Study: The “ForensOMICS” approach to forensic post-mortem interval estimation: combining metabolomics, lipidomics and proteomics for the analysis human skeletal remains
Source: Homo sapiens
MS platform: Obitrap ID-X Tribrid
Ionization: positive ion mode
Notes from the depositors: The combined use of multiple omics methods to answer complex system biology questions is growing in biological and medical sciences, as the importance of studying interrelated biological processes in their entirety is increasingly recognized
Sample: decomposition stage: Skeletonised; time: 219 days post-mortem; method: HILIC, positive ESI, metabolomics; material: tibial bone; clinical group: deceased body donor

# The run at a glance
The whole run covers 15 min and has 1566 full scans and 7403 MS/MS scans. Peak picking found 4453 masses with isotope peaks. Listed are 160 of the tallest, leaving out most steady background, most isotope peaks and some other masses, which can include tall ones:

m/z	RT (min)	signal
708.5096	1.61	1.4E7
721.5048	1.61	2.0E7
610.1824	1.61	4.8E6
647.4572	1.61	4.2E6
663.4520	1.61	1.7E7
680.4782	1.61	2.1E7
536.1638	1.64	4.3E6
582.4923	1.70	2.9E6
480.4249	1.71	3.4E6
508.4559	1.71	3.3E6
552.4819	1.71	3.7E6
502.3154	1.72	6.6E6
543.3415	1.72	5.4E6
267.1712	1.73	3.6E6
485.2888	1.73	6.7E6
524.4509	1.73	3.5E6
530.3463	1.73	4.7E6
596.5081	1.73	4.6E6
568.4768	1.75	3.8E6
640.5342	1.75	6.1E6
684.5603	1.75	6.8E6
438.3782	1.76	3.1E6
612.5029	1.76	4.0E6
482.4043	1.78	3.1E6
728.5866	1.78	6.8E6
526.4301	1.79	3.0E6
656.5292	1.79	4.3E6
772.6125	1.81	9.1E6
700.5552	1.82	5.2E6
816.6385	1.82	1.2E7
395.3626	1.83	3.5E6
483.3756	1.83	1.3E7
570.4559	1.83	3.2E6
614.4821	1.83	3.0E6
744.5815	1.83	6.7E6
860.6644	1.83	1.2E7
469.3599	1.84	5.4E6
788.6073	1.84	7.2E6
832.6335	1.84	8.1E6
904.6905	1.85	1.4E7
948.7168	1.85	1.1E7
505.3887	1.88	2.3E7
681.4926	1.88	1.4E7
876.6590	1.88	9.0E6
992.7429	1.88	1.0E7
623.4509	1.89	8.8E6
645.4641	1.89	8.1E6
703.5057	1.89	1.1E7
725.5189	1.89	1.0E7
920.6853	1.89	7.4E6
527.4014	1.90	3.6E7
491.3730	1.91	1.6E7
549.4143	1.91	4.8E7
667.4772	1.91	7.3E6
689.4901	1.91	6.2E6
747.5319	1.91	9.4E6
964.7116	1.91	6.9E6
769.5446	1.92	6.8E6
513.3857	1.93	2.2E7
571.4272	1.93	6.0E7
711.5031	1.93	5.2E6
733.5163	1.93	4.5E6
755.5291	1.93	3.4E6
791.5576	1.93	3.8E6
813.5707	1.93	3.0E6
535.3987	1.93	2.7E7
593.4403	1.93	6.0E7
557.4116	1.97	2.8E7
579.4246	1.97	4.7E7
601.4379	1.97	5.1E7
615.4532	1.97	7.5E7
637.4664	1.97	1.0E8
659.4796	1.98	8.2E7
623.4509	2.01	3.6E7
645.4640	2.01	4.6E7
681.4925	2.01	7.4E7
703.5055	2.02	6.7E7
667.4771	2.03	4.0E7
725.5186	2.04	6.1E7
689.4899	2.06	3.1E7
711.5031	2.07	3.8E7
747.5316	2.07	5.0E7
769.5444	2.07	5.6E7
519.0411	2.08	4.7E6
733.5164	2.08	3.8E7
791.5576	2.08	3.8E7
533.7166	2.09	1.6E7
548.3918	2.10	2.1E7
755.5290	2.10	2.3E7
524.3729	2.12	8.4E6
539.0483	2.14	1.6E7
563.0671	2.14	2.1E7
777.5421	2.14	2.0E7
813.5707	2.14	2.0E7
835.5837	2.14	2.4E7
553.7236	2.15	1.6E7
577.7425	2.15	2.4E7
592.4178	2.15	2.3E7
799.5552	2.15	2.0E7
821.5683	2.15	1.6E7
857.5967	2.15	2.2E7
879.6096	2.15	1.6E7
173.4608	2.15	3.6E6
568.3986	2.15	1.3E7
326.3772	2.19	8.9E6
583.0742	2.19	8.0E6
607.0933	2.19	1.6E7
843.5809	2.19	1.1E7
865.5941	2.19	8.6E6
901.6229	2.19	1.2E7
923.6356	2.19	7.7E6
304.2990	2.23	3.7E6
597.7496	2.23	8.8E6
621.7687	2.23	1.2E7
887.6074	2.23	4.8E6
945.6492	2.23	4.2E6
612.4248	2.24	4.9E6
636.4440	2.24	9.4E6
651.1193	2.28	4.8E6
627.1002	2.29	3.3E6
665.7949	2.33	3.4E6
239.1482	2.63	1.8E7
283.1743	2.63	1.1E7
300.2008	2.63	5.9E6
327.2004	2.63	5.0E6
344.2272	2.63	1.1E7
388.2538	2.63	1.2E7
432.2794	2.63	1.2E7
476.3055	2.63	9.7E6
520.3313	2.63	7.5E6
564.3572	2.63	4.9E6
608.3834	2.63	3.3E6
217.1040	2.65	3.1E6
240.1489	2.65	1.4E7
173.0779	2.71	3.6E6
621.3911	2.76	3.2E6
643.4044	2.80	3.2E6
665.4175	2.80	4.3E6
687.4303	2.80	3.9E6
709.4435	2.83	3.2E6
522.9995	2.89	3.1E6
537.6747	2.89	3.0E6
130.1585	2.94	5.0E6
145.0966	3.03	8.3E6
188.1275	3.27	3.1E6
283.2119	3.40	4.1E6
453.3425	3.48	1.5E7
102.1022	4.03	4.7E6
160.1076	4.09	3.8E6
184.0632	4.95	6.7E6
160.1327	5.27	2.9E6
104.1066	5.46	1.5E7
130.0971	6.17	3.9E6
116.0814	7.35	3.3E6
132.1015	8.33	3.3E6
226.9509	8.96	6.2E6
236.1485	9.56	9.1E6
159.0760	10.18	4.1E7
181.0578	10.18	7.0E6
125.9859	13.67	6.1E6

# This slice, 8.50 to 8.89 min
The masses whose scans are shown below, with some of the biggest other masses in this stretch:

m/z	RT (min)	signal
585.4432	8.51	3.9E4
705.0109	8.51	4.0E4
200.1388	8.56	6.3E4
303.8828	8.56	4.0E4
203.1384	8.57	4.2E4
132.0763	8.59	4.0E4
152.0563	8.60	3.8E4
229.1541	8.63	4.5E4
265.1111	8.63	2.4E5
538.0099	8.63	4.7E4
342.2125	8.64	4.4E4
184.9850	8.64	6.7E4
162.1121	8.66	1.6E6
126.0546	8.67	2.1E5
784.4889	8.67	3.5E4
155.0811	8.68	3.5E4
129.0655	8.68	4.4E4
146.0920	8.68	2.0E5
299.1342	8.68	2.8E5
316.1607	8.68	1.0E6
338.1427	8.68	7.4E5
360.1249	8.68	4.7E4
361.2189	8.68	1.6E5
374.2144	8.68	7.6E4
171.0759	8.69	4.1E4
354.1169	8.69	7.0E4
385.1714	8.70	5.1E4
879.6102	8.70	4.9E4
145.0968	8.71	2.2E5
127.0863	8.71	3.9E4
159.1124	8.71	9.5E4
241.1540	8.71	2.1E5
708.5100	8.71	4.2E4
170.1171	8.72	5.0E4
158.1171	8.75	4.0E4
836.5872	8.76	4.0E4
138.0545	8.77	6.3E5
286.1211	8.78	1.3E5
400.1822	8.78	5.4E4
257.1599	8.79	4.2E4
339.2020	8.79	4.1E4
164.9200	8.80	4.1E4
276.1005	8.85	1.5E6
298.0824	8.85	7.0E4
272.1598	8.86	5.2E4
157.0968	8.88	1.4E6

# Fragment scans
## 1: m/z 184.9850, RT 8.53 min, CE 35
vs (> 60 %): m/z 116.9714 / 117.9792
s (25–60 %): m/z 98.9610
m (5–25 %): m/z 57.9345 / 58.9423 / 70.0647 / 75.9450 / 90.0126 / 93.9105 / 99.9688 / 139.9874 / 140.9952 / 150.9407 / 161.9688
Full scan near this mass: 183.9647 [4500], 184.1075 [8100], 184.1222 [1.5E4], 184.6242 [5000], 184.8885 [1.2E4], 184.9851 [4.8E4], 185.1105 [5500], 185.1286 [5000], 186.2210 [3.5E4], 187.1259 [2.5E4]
Likely inorganic or metal-containing ion. (p = 0.80)

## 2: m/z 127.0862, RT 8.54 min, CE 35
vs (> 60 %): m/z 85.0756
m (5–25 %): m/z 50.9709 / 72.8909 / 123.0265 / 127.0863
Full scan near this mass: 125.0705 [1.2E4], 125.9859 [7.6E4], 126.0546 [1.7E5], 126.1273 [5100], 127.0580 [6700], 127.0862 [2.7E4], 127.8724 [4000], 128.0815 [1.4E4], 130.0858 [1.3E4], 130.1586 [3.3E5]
Ion C6H11N2O+, likely [M+H]+ of C6H10N2O; structure open. (p = 0.89).
Peak assignments: 85.0756 C4H9N2+ | 127.0863 C6H11N2O+ precursor

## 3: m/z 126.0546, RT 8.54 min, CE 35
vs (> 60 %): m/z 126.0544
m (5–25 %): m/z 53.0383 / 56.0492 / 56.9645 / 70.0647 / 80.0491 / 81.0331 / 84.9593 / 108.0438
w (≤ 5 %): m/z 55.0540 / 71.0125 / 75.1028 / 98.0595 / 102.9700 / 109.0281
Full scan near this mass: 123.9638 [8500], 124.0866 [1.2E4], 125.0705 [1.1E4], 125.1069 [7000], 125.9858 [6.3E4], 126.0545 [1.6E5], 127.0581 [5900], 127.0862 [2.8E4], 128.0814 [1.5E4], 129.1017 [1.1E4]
Ion C6H8NO2+, likely [M+H]+ of C6H7NO2; structure open. (p = 0.80).
Peak assignments: 53.0383 C4H5+ | 55.0540 C4H7+ | 56.0492 C3H6N+ | 70.0647 C4H8N+ | 71.0125 C3H3O2+ | 80.0491 C5H6N+ | 81.0331 C5H5O+ | 98.0595 C5H8NO+ | 108.0438 C6H6NO+ | 109.0281 C6H5O2+ | 126.0544 C6H8NO2+ precursor
Ranked candidates for C6H7NO2 [M+H]+: 7-methyl-4H-1,4-oxazepin-5-one, CC1=CC(=O)NC=CO1: 9% | 2-methyl-4H-1,4-oxazepin-5-one, CC1=CNC(=O)C=CO1: 6% | Cc1occc(=O)c1N (in silico): 4% | 2-methyl-1,4-oxazepin-6-ol, CC1=CN=CC(O)=CO1: 3% | Cc1c(N)occc1=O (in silico): 3% | not listed: 75%

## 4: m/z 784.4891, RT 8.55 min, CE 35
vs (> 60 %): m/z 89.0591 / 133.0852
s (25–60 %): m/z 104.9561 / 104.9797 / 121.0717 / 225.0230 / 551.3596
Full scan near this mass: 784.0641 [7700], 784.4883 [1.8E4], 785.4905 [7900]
Likely HO-PEG17-OH, OCCOCCOCCOCCOCCOCCOCCOCCOCCOCCOCCOCCOCCOCCOCCOCCOCCO (C34H70O18, [M+NH4]+). (p = 0.72).
Peak assignments: 89.0591 C4H9O2+ | 133.0852 C6H13O3+ | 225.0230 C6H9O9+
Ranked candidates for C34H70O18 [M+NH4]+: HO-PEG17-OH, OCCOCCOCCOCCOCCOCCOCCOCCOCCOCCOCCOCCOCCOCCOCCOCCOCCO: 72% | not listed: 28%

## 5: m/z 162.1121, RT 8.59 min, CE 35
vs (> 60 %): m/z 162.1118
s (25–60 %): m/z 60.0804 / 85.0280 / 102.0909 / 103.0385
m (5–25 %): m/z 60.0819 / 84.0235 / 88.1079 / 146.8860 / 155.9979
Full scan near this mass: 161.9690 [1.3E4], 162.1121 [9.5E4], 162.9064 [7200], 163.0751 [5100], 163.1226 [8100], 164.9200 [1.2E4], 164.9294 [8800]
The ion is C7H16NO3+. (p = 1.00).
Peak assignments: 60.0804 C3H10N+ | 85.0280 C4H5O2+ | 102.0909 C5H12NO+ | 103.0385 C4H7O3+ | 162.1118 C7H16NO3+ precursor

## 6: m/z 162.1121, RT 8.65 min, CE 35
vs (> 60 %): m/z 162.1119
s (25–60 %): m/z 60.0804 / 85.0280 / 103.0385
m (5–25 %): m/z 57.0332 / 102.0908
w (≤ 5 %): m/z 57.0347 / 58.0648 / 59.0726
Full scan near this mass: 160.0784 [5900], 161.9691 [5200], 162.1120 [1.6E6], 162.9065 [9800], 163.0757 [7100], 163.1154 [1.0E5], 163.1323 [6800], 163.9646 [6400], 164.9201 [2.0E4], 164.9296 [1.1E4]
The ion is C7H16NO3+. (p = 1.00).
Peak assignments: 57.0332 C3H5O+ | 58.0648 C3H8N+ | 60.0804 C3H10N+ | 85.0280 C4H5O2+ | 102.0908 C5H12NO+ | 103.0385 C4H7O3+ | 162.1119 C7H16NO3+ precursor

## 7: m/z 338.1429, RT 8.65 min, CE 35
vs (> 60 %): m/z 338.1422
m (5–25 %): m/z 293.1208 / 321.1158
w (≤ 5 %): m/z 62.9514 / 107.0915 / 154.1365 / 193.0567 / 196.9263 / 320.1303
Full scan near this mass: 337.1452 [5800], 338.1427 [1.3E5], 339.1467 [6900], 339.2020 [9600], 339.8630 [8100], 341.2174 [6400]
Ion C12H21N5NaO5+, likely [M+Na]+ of C12H21N5O5; structure open. (p = 0.94).
Peak assignments: 293.1208 C11H18N4NaO4+ | 320.1303 C12H19N5NaO4+ | 321.1158 C12H18N4NaO5+ | 338.1422 C12H21N5NaO5+ precursor
Ranked candidates for C12H21N5O5 [M+Na]+: N2-Acetyl-glutaminyl-glutamamide, CC(=O)NC(CCC(N)=O)C(=O)NC(CCC(N)=O)C(N)=O: 38% | not listed: 62%

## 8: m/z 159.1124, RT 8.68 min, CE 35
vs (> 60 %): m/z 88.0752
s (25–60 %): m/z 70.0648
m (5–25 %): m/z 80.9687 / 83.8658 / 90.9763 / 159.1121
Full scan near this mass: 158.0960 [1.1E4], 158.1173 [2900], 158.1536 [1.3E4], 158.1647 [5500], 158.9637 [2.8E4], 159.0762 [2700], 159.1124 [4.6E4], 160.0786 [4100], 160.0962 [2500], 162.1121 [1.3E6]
Ion C7H15N2O2+, likely [M+H]+ of C7H14N2O2; structure open. (p = 0.92).
Peak assignments: 70.0648 C4H8N+ | 88.0752 C4H10NO+ | 159.1121 C7H15N2O2+ precursor

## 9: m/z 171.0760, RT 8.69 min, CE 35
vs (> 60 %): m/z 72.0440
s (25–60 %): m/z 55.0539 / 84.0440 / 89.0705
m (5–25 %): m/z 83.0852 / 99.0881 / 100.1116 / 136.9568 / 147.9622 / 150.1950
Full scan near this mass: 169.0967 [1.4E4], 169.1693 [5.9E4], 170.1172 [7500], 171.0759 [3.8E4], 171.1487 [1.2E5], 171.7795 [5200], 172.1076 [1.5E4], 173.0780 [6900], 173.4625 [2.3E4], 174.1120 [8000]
The ion is C7H11N2O3+. (p = 0.99).
Peak assignments: 55.0539 C4H7+ | 72.0440 C3H6NO+ | 83.0852 C6H11+ | 84.0440 C4H6NO+ | 89.0705 C3H9N2O+

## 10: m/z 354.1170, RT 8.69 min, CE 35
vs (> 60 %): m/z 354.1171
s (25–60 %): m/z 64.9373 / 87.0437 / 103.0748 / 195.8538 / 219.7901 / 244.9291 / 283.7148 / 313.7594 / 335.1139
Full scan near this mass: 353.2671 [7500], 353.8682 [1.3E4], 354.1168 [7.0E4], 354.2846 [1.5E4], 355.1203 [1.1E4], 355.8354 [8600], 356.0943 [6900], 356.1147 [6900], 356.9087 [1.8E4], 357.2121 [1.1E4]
Elutes with scan 7, and together they fit one molecule, C12H21N5O5, as [M+Na]+ there and [M+K]+ here. So this ion is probably C12H21KN5O5+.

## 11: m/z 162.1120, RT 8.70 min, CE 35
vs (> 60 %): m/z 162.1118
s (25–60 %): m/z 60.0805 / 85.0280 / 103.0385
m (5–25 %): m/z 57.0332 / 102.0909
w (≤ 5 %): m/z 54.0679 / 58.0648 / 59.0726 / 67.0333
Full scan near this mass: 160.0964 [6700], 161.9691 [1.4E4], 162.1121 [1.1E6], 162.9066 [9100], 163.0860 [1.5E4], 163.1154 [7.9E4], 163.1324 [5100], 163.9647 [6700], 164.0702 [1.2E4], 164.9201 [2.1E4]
The ion is C7H16NO3+. (p = 1.00).
Peak assignments: 57.0332 C3H5O+ | 58.0648 C3H8N+ | 60.0805 C3H10N+ | 85.0280 C4H5O2+ | 102.0909 C5H12NO+ | 103.0385 C4H7O3+ | 162.1118 C7H16NO3+ precursor

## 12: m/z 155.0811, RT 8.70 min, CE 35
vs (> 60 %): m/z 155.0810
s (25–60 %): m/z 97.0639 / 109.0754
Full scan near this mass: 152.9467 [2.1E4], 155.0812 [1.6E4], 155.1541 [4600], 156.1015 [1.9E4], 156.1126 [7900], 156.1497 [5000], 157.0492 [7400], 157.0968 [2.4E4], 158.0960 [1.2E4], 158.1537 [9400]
The ion is C7H11N2O2+. Another ion of the same compound would help confirm this. (p = 0.96).
Peak assignments: 97.0639 C6H9O+ | 109.0754 C6H9N2+ | 155.0810 C7H11N2O2+ precursor

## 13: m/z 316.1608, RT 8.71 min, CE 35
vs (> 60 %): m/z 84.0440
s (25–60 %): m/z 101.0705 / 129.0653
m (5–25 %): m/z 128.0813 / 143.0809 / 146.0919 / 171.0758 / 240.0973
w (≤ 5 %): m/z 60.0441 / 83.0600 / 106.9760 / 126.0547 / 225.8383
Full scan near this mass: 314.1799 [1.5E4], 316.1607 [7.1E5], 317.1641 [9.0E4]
Elutes with scan 7, and together they fit one molecule, C12H21N5O5, as [M+Na]+ there and [M+H]+ here. [M+H]+ of C12H21N5O5; probably N2-Acetyl-glutaminyl-glutamamide, CC(=O)NC(CCC(N)=O)C(=O)NC(CCC(N)=O)C(N)=O or a near isomer. (p = 0.78).
Peak assignments: 83.0600 C4H7N2+ | 84.0440 C4H6NO+ | 101.0705 C4H9N2O+ | 128.0813 C5H10N3O+ | 129.0653 C5H9N2O2+ | 143.0809 C6H11N2O2+ | 146.0919 C5H12N3O2+ | 171.0758 C7H11N2O3+ | 240.0973 C10H14N3O4+

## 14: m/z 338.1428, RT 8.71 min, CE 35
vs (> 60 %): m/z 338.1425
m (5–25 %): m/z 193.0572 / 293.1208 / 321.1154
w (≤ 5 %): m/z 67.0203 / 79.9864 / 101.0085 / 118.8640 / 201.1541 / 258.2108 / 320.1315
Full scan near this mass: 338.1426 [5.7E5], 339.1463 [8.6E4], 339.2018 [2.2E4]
Appears at about the same time as scan 13, and together they fit one molecule, C12H21N5O5, as [M+H]+ there and [M+Na]+ here. That would make the ion C12H21N5NaO5+.
Peak assignments: 193.0572 C7H10N2NaO3+ | 293.1208 C11H18N4NaO4+ | 320.1315 C12H19N5NaO4+ | 321.1154 C12H18N4NaO5+ | 338.1425 C12H21N5NaO5+ precursor
Ranked candidates for C12H21N5O5 [M+Na]+: N2-Acetyl-glutaminyl-glutamamide, CC(=O)NC(CCC(N)=O)C(=O)NC(CCC(N)=O)C(N)=O: 38% | not listed: 62%

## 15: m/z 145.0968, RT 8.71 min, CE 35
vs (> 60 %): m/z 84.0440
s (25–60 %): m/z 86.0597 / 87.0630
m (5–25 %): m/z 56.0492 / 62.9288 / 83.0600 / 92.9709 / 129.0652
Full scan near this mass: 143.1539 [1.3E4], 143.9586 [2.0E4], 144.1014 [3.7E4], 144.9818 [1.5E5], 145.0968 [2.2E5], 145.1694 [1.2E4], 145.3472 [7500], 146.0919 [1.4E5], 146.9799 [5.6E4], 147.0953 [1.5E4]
The ion is C6H13N2O2+. (p = 1.00).
Peak assignments: 56.0492 C3H6N+ | 83.0600 C4H7N2+ | 84.0440 C4H6NO+ | 86.0597 C4H8NO+ | 129.0652 C5H9N2O2+

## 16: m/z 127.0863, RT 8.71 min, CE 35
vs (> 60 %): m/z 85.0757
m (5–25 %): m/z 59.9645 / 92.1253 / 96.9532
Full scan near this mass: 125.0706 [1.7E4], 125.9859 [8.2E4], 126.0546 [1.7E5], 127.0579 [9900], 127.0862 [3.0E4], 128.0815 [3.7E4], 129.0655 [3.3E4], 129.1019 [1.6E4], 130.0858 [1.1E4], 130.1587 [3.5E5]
Ion C6H11N2O+, likely [M+H]+ of C6H10N2O; structure open. (p = 0.90).
Peak assignments: 85.0757 C4H9N2+

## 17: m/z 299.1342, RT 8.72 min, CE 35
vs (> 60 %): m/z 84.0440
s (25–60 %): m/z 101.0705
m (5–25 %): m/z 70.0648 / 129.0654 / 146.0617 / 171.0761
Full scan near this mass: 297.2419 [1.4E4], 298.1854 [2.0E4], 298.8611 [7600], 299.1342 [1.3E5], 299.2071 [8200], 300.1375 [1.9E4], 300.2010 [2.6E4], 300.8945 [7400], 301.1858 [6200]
The ion is C12H19N4O5+. (p = 0.99).
Peak assignments: 70.0648 C4H8N+ | 84.0440 C4H6NO+ | 101.0705 C4H9N2O+ | 129.0654 C5H9N2O2+ | 171.0761 C7H11N2O3+

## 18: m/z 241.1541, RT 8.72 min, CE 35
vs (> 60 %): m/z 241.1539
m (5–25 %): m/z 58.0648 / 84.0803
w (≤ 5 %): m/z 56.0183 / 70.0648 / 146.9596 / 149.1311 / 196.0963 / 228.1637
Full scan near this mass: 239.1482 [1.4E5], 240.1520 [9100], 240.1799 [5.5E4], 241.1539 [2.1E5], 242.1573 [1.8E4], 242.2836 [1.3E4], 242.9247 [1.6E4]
The ion is C12H21N2O3+. (p = 1.00).
Peak assignments: 58.0648 C3H8N+ | 70.0648 C4H8N+ | 84.0803 C5H10N+ | 149.1311 C11H17+ | 196.0963 C10H14NO3+ | 241.1539 C12H21N2O3+ precursor

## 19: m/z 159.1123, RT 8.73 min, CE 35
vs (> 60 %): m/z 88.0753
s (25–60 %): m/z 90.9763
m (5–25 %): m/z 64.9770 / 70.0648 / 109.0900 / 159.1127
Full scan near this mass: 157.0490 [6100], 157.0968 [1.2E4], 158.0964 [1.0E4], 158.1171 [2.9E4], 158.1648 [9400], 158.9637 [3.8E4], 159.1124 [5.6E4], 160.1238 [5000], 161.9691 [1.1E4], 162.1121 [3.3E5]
Ion C7H15N2O2+, likely [M+H]+ of C7H14N2O2; structure open. (p = 0.92).
Peak assignments: 70.0648 C4H8N+ | 88.0753 C4H10NO+ | 159.1127 C7H15N2O2+ precursor

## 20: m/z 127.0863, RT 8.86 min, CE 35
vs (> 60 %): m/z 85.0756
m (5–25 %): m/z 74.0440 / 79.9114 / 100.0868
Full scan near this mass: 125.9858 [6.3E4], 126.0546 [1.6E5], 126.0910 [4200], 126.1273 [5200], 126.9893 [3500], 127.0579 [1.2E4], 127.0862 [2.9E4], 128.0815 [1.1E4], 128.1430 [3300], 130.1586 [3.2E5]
Ion C6H11N2O+, likely [M+H]+ of C6H10N2O; structure open. (p = 0.90).
Peak assignments: 85.0756 C4H9N2+

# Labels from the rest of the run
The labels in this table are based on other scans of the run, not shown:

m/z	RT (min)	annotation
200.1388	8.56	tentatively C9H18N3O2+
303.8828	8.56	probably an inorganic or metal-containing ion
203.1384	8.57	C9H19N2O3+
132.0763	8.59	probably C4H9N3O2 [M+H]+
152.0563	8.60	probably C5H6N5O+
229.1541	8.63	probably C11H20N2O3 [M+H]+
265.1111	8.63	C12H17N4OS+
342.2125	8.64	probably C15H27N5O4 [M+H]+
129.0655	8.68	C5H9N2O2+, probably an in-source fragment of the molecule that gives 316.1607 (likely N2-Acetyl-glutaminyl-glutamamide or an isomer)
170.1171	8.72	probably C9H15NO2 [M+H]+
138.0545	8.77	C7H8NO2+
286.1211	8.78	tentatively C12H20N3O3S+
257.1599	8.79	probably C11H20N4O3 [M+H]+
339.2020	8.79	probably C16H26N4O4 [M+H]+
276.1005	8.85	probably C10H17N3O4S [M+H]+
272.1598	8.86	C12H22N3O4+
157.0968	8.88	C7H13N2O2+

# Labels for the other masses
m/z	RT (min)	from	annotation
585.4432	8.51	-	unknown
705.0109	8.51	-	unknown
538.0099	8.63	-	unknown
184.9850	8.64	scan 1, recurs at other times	probably an inorganic or metal-containing ion (perhaps background, or a peak's tail)
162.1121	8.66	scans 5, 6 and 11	C7H16NO3+
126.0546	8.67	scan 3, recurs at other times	probably C6H7NO2 [M+H]+ (perhaps background, or a peak's tail)
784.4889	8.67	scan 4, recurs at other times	likely HO-PEG17-OH, C34H70O18 [M+NH4]+, usually a lab contaminant (perhaps background, or a peak's tail)
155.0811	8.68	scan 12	probably C7H11N2O2+
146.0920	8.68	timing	probably an in-source fragment of the molecule that gives 316.1607 (likely N2-Acetyl-glutaminyl-glutamamide or an isomer)
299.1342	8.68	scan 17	C12H19N4O5+
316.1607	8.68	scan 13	likely N2-Acetyl-glutaminyl-glutamamide or an isomer, C12H21N5O5 [M+H]+
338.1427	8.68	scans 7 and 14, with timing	probably [M+Na]+ of the molecule that gives 316.1607 (likely N2-Acetyl-glutaminyl-glutamamide or an isomer)
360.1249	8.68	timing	probably [M+2Na-H]+ of the molecule that gives 316.1607 (likely N2-Acetyl-glutaminyl-glutamamide or an isomer)
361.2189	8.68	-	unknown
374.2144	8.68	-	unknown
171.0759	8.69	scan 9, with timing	C7H11N2O3+, probably an in-source fragment of the molecule that gives 316.1607 (likely N2-Acetyl-glutaminyl-glutamamide or an isomer)
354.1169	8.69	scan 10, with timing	probably [M+K]+ of the molecule that gives 316.1607 (likely N2-Acetyl-glutaminyl-glutamamide or an isomer)
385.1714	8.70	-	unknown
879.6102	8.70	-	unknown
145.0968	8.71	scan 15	C6H13N2O2+
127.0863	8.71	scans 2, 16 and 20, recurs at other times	probably C6H10N2O [M+H]+ (perhaps background, or a peak's tail)
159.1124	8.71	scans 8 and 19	probably C7H14N2O2 [M+H]+
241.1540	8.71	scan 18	C12H21N2O3+
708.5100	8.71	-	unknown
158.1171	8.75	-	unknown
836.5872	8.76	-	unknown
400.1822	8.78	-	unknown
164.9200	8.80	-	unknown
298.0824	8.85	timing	probably [M+Na]+ of the molecule that gives 276.1005 (C10H17N3O4S)

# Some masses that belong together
- At 8.68 min, 7 masses probably come from one molecule, likely N2-Acetyl-glutaminyl-glutamamide or an isomer (C12H21N5O5): 316.1607 [M+H]+, 338.1427 [M+Na]+, 354.1169 [M+K]+, 360.1249 [M+2Na-H]+, 129.0655 fragment, 146.0920 fragment and 171.0759 fragment.
- At 8.85 min, 2 masses probably come from one molecule, C10H17N3O4S: 276.1005 [M+H]+ and 298.0824 [M+Na]+.